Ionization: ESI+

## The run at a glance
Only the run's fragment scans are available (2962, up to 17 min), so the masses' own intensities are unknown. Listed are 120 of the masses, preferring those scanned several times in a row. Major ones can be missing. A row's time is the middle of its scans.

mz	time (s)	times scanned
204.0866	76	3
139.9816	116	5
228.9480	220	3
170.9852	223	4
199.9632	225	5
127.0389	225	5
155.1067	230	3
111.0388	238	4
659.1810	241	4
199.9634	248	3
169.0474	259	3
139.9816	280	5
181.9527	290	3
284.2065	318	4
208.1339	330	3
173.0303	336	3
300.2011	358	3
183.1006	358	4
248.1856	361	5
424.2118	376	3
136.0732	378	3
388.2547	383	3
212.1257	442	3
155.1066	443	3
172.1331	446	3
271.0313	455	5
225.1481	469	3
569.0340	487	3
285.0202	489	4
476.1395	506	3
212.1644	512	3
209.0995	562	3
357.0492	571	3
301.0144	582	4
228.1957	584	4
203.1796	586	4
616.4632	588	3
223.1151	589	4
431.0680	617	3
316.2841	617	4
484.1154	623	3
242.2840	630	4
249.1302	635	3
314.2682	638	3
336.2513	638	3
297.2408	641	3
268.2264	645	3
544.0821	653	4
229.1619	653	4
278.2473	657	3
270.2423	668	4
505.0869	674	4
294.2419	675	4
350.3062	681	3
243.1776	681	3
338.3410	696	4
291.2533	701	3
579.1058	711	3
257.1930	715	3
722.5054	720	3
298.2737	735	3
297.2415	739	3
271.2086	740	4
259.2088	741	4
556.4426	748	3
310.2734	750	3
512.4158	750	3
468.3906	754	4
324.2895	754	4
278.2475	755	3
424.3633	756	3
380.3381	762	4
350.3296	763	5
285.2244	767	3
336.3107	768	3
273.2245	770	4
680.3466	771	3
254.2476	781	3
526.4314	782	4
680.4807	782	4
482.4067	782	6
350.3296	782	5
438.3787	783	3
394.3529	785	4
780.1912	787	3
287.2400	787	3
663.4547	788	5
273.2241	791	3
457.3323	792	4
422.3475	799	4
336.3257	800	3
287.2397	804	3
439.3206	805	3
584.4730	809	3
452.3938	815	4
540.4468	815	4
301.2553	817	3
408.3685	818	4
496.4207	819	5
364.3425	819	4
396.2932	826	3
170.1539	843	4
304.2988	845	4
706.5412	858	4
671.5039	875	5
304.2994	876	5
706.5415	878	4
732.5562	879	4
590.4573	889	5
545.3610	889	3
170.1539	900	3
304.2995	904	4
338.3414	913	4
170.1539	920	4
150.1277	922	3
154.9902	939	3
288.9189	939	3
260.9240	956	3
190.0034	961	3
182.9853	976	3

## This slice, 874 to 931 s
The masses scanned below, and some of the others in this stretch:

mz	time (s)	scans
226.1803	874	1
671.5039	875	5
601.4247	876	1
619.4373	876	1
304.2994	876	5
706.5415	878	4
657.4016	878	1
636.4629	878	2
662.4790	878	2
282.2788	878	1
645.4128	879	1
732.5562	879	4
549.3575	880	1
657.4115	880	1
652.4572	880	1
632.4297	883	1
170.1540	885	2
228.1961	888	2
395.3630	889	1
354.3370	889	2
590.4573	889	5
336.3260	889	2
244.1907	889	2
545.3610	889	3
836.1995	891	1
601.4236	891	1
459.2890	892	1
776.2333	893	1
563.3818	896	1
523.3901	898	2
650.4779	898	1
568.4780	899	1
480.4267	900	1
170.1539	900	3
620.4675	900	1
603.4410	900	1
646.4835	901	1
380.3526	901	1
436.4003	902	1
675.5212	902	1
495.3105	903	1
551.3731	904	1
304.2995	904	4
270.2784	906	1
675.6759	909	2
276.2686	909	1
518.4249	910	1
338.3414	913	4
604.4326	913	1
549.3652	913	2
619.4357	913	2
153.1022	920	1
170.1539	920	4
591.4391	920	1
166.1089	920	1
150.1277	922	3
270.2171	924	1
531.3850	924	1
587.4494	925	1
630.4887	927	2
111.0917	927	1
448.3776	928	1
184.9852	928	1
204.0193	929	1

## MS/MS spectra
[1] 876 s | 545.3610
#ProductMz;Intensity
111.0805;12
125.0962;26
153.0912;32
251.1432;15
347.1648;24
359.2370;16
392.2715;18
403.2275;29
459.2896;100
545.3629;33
Tentative formulas, best first: C36H49O4+, score 0.39; C28H53N2O6S+, score 0.29. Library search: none.

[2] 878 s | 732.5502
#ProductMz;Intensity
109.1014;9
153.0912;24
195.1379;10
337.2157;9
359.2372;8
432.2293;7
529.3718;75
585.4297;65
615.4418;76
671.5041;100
By mass alone: 109.1014 C8H13+. Tentative formulas, best first: C40H79NO8P+, score 0.30. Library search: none.

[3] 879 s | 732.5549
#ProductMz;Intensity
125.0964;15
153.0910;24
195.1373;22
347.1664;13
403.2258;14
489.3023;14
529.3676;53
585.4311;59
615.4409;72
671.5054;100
By mass alone: 125.0964 C8H13O+. Tentative formulas, best first: C47H74NO5+, score 0.14. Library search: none.

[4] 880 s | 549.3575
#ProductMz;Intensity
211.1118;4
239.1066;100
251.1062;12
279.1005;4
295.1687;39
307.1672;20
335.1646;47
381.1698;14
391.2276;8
Ion C35H49O5+, likely [M+H]+ of C35H48O5; structure open.
Peak formulas, by exact mass: m/z 211.1118 C15H15O+ | m/z 239.1066 C16H15O2+ | m/z 251.1062 C17H15O2+ | m/z 279.1005 C18H15O3+ | m/z 295.1687 C20H23O2+ | m/z 335.1646 C22H23O3+ | m/z 381.1698 C23H25O5+ (C12H24 lost) | m/z 391.2276 C26H31O3+ (C9H18O2 lost)

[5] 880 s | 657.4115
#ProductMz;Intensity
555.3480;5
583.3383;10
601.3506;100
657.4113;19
Precursor loses C4H8 to 601.3506. Tentative formulas, best first: C35H62O9P+, score 0.25; C42H57O6+, score 0.09. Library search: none.

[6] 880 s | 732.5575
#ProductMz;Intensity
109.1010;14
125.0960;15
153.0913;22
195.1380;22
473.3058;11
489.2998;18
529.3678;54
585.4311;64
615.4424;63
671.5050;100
By mass alone: 109.1010 C8H13+. Tentative formulas, best first: C47H74NO5+, score 0.15. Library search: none.

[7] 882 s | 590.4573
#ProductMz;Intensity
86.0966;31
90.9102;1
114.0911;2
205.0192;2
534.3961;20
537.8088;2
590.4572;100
Precursor loses C4H8 to 534.3961. By mass alone: 86.0966 C5H12N+. Often a marker: 86.0966 (leucine or isoleucine immonium); isomers are possible. Tentative formulas, best first: C39H60NO3+, score 0.45. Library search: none.

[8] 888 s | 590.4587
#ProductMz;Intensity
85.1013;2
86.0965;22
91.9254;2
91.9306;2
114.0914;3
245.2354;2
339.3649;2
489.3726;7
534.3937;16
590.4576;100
Precursor loses C4H8 to 534.3937. By mass alone: 86.0965 C5H12N+, 85.1013 C6H13+. Often a marker: 86.0965 (leucine or isoleucine immonium); isomers are possible. Tentative formulas, best first: C39H60NO3+, score 0.16. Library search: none.

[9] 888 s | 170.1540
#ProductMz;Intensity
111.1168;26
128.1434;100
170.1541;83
Ion C10H20NO+, likely [M+H]+ of C10H19NO; structure open.
Peak formulas, by exact mass: m/z 111.1168 C8H15+ (C2H5NO lost) | m/z 128.1434 C8H18N+ (C2H2O lost) | m/z 170.1541 precursor

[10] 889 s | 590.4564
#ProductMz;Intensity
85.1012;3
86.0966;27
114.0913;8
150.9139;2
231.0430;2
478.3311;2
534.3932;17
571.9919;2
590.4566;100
Precursor loses C4H8 to 534.3932. By mass alone: 86.0966 C5H12N+, 85.1012 C6H13+. Often a marker: 86.0966 (leucine or isoleucine immonium); isomers are possible. Tentative formulas, best first: C39H60NO3+, score 0.42; C32H65NO6P+, score 0.27. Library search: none.

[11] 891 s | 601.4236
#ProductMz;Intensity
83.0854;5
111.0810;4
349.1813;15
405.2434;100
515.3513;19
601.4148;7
Tentative composition C40H57O4+. A better scan would help confirm this.
Peak formulas, by exact mass: m/z 83.0854 C6H11+ | m/z 111.0810 C7H11O+ | m/z 349.1813 C23H25O3+ | m/z 405.2434 C27H33O3+ (C13H24O lost) | m/z 515.3513 C35H47O3+ (C5H10O lost)

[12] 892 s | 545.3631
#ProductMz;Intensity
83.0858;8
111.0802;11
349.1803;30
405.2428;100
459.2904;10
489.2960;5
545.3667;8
By mass alone: 83.0858 C6H11+. Tentative formulas, best first: C36H49O4+, score 0.42. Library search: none.

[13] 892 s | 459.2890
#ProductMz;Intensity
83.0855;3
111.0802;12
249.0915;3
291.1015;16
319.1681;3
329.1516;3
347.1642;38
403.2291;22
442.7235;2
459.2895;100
Tentative formulas, best first: C31H39O3+, score 0.62. If C31H39O3+: fragments: 403.2291 C27H31O3+, 347.1642 C23H23O3+, 329.1516 C23H21O2+, 319.1681 C22H23O2+, 291.1015 C19H15O3+, 249.0915 C17H13O2+, 111.0802 C7H11O+, 83.0855 C6H11+. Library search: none.

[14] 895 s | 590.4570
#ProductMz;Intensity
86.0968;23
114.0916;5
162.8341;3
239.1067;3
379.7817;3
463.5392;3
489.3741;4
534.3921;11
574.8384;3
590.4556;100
Precursor loses C4H8 to 534.3921. By mass alone: 86.0968 C5H12N+. Often a marker: 86.0968 (leucine or isoleucine immonium); isomers are possible. Tentative formulas, best first: C39H60NO3+, score 0.32. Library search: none.

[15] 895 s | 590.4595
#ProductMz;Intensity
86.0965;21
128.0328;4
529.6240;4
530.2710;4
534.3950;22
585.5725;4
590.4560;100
Composition C30H65NNaO8+; not identified further. Another ion of the same compound would help confirm this.

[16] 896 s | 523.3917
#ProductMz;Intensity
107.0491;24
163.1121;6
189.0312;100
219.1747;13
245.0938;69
Tentative formulas, best first: C31H56O4P+, score 0.87. Top candidate: [M+H]+ of C31H55O4P. If C31H56O4P+: assigned product ions: 245.0938 C11H18O4P+, 219.1747 C15H23O+, 189.0312 C7H10O4P+, 163.1121 C11H15O+, 107.0491 C7H7O+. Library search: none.

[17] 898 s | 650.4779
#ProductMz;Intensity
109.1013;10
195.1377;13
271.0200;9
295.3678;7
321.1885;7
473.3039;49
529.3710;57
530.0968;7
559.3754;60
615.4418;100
Precursor loses H2O + NH3 to 615.4418. By mass alone: 109.1013 C8H13+. No confident formula. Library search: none.

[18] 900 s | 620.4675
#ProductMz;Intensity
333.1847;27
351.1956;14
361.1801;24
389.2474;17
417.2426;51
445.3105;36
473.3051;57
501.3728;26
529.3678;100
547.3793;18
Tentative composition C40H62NO4+. Another ion of the same compound would help confirm this. Much of the strong signal is not assigned to this ion.

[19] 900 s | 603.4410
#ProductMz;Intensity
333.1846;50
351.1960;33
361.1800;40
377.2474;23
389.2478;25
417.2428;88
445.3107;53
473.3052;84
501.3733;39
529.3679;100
Tentative composition C40H59O4+.
Peak formulas, by exact mass: m/z 333.1846 C23H25O2+ | m/z 351.1960 C23H27O3+ | m/z 361.1800 C24H25O3+ | m/z 377.2474 C26H33O2+ | m/z 389.2478 C27H33O2+ | m/z 417.2428 C28H33O3+ (C12H26O lost) | m/z 445.3107 C31H41O2+ (C9H18O2 lost) | m/z 473.3052 C32H41O3+ (C8H18O lost) | m/z 501.3733 C35H49O2+ (C5H10O2 lost) | m/z 529.3679 C36H49O3+ (C4H10O lost)

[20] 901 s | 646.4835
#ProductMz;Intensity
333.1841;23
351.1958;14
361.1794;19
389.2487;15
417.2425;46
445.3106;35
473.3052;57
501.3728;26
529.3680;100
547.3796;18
Tentative formulas, best first: C42H64NO4+, score 0.24. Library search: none.

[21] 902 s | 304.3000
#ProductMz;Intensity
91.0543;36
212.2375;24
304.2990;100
Likely Benzododecinium, CCCCCCCCCCCC[N+](C)(C)Cc1ccccc1 or a close isomer (C21H38N, [M]+). Likely class: Benzene and substituted derivatives.
Peak formulas, by exact mass: m/z 91.0543 C7H7+ | m/z 212.2375 C14H30N+ (C7H8 lost) | m/z 304.2990 precursor

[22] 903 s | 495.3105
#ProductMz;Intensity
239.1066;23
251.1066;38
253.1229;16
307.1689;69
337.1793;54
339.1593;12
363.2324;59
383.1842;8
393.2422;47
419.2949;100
Tentative formulas, best first: C31H43O5+, score 0.81; C23H47N2O7S+, score 0.10. If C31H43O5+: assigned product ions: 419.2949 C29H39O2+, 393.2422 C26H33O3+, 383.1842 C23H27O5+, 363.2324 C25H31O2+, 339.1593 C21H23O4+, 337.1793 C22H25O3+, 307.1689 C21H23O2+, 253.1229 C17H17O2+, 251.1066 C17H15O2+, 239.1066 C16H15O2+. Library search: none.

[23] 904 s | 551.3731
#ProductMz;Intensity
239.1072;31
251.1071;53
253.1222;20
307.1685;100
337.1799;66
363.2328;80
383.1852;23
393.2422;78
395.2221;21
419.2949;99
Tentative formulas, best first: C35H51O5+, score 0.48. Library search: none.

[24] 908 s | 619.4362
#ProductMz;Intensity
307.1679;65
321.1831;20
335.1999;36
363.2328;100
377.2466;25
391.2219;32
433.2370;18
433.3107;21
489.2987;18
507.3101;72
Tentative composition C40H59O5+.
Peak formulas, by exact mass: m/z 307.1679 C21H23O2+ | m/z 321.1831 C22H25O2+ | m/z 335.1999 C23H27O2+ | m/z 363.2328 C25H31O2+ | m/z 377.2466 C26H33O2+ | m/z 433.2370 C28H33O4+ (C12H26O lost) | m/z 433.3107 C30H41O2+ (C10H18O3 lost) | m/z 489.2987 C32H41O4+ (C8H18O lost) | m/z 507.3101 C32H43O5+ (C8H16 lost)

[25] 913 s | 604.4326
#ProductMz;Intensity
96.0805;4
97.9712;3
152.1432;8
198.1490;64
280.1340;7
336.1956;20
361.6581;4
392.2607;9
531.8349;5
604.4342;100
By mass alone: 152.1432 C10H18N+, 96.0805 C6H10N+. No confident formula. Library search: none.

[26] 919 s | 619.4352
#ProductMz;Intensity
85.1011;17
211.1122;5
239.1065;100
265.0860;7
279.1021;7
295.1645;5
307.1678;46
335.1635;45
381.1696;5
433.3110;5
Ion C40H59O5+, likely [M+H]+ of C40H58O5; structure open.
Peak formulas, by exact mass: m/z 85.1011 C6H13+ | m/z 211.1122 C15H15O+ | m/z 239.1065 C16H15O2+ | m/z 265.0860 C17H13O3+ | m/z 279.1021 C18H15O3+ | m/z 307.1678 C21H23O2+ | m/z 335.1635 C22H23O3+ | m/z 381.1696 C23H25O5+ | m/z 433.3110 C30H41O2+ (C10H18O3 lost)

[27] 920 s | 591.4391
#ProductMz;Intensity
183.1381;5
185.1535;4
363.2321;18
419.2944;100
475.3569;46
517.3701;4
Tentative formulas, best first: C39H59O4+, score 0.34. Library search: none.

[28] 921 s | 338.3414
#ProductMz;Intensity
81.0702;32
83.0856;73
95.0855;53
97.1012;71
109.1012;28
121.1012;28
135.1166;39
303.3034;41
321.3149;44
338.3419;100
Ion C22H44NO+, likely [M+H]+ of C22H43NO; structure open. Likely class: Fatty Acyls.
Peak formulas, by exact mass: m/z 81.0702 C6H9+ | m/z 83.0856 C6H11+ | m/z 95.0855 C7H11+ | m/z 97.1012 C7H13+ | m/z 109.1012 C8H13+ | m/z 121.1012 C9H13+ | m/z 135.1166 C10H15+ | m/z 303.3034 C22H39+ (H2O + NH3 lost) | m/z 321.3149 C22H41O+ (NH3 lost) | m/z 338.3419 precursor

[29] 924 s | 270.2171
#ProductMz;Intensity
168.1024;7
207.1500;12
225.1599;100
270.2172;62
Ion C14H28N3O2+, likely [M+H]+ of C14H27N3O2; structure open.
Peak formulas, by exact mass: m/z 168.1024 C9H14NO2+ (C5H14N2 lost) | m/z 207.1500 C12H19N2O+ | m/z 225.1599 C12H21N2O2+ (C2H7N lost) | m/z 270.2172 precursor

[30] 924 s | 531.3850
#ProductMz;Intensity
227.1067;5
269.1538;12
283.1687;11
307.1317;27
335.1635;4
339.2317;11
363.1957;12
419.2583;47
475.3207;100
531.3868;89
Precursor loses C4H8 to 475.3207. Tentative formulas, best first: C36H51O3+, score 0.19. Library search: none.

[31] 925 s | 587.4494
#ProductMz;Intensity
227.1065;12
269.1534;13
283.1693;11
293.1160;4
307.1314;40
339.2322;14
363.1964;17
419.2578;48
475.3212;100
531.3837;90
Tentative formulas, best first: C40H59O3+, score 0.12. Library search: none.

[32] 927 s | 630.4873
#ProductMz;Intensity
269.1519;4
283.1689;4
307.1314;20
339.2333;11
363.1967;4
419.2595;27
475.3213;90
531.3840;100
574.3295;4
Tentative formulas, best first: C42H64NO3+, score 0.43. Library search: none.

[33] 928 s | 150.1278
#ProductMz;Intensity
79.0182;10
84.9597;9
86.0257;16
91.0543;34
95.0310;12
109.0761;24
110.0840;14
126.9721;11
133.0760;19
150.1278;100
Composition C10H16N+; not identified further.

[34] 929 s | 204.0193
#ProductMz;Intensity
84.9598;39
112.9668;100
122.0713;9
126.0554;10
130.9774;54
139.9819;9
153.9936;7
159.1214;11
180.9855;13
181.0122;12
By mass alone: 126.0554 C6H8NO2+. No confident formula. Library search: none.

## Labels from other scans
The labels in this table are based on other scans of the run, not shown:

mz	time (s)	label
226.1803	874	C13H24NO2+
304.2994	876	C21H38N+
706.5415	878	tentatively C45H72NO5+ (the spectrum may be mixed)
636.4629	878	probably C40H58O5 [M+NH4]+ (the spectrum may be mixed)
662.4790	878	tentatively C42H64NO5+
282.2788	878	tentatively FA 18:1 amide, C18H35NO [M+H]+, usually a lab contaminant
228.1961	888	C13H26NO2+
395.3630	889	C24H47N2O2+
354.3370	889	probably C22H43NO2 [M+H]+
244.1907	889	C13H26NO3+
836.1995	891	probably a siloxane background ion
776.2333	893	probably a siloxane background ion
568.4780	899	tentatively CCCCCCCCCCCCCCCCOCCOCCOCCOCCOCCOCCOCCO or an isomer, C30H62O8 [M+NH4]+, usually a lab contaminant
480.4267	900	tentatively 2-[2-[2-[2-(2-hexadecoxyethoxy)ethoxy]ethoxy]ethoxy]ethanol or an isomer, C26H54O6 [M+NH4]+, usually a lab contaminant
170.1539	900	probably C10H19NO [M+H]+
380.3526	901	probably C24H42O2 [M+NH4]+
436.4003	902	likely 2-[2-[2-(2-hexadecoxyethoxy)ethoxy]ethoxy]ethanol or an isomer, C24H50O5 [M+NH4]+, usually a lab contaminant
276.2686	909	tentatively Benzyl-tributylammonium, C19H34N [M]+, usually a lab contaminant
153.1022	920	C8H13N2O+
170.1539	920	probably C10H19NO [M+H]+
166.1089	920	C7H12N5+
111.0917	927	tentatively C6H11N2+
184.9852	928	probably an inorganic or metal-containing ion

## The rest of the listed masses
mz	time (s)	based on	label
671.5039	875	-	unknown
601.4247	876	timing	probably [M+H-H2O]+ of the molecule that gives 636.4629 (C40H58O5)
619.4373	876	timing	probably [M+H]+ of the molecule that gives 636.4629 (C40H58O5)
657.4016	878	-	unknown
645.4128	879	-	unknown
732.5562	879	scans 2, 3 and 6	unknown
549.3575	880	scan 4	probably C35H48O5 [M+H]+
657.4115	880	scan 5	unknown
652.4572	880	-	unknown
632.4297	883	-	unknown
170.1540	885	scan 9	probably C10H19NO [M+H]+
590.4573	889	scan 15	probably C30H65NNaO8+
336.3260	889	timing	probably [M+H-H2O]+ of the molecule that gives 354.3370 (C22H43NO2)
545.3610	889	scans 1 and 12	unknown
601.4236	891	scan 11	tentatively C40H57O4+
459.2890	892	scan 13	unknown
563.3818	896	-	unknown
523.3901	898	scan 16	unknown
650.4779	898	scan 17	unknown
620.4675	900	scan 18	tentatively C40H62NO4+ (the spectrum may be mixed)
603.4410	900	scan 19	tentatively C40H59O4+
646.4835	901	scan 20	unknown
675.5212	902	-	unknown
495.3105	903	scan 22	unknown
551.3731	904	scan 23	unknown
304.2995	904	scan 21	likely Benzododecinium or an isomer, C21H38N [M]+, usually a lab contaminant
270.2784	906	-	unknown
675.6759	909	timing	probably [2M+H]+ of the molecule that gives 338.3414 (C22H43NO)
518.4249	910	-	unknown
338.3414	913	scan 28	probably C22H43NO [M+H]+
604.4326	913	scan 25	unknown
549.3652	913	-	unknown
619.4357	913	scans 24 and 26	probably C40H58O5 [M+H]+
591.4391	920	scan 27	unknown
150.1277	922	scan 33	probably C10H16N+
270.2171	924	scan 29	probably C14H27N3O2 [M+H]+
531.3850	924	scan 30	unknown
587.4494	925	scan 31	unknown
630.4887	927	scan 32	unknown
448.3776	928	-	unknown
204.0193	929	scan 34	unknown

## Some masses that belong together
- At 878 s, 3 masses probably come from one molecule, C40H58O5: 636.4629 [M+NH4]+, 619.4373 [M+H]+ and 601.4247 [M+H-H2O]+.
- At 889 s, 2 masses probably come from one molecule, C22H43NO2: 354.3370 [M+H]+ and 336.3260 [M+H-H2O]+.
- At 913 s, 2 masses probably come from one molecule, C22H43NO: 338.3414 [M+H]+ and 675.6759 [2M+H]+.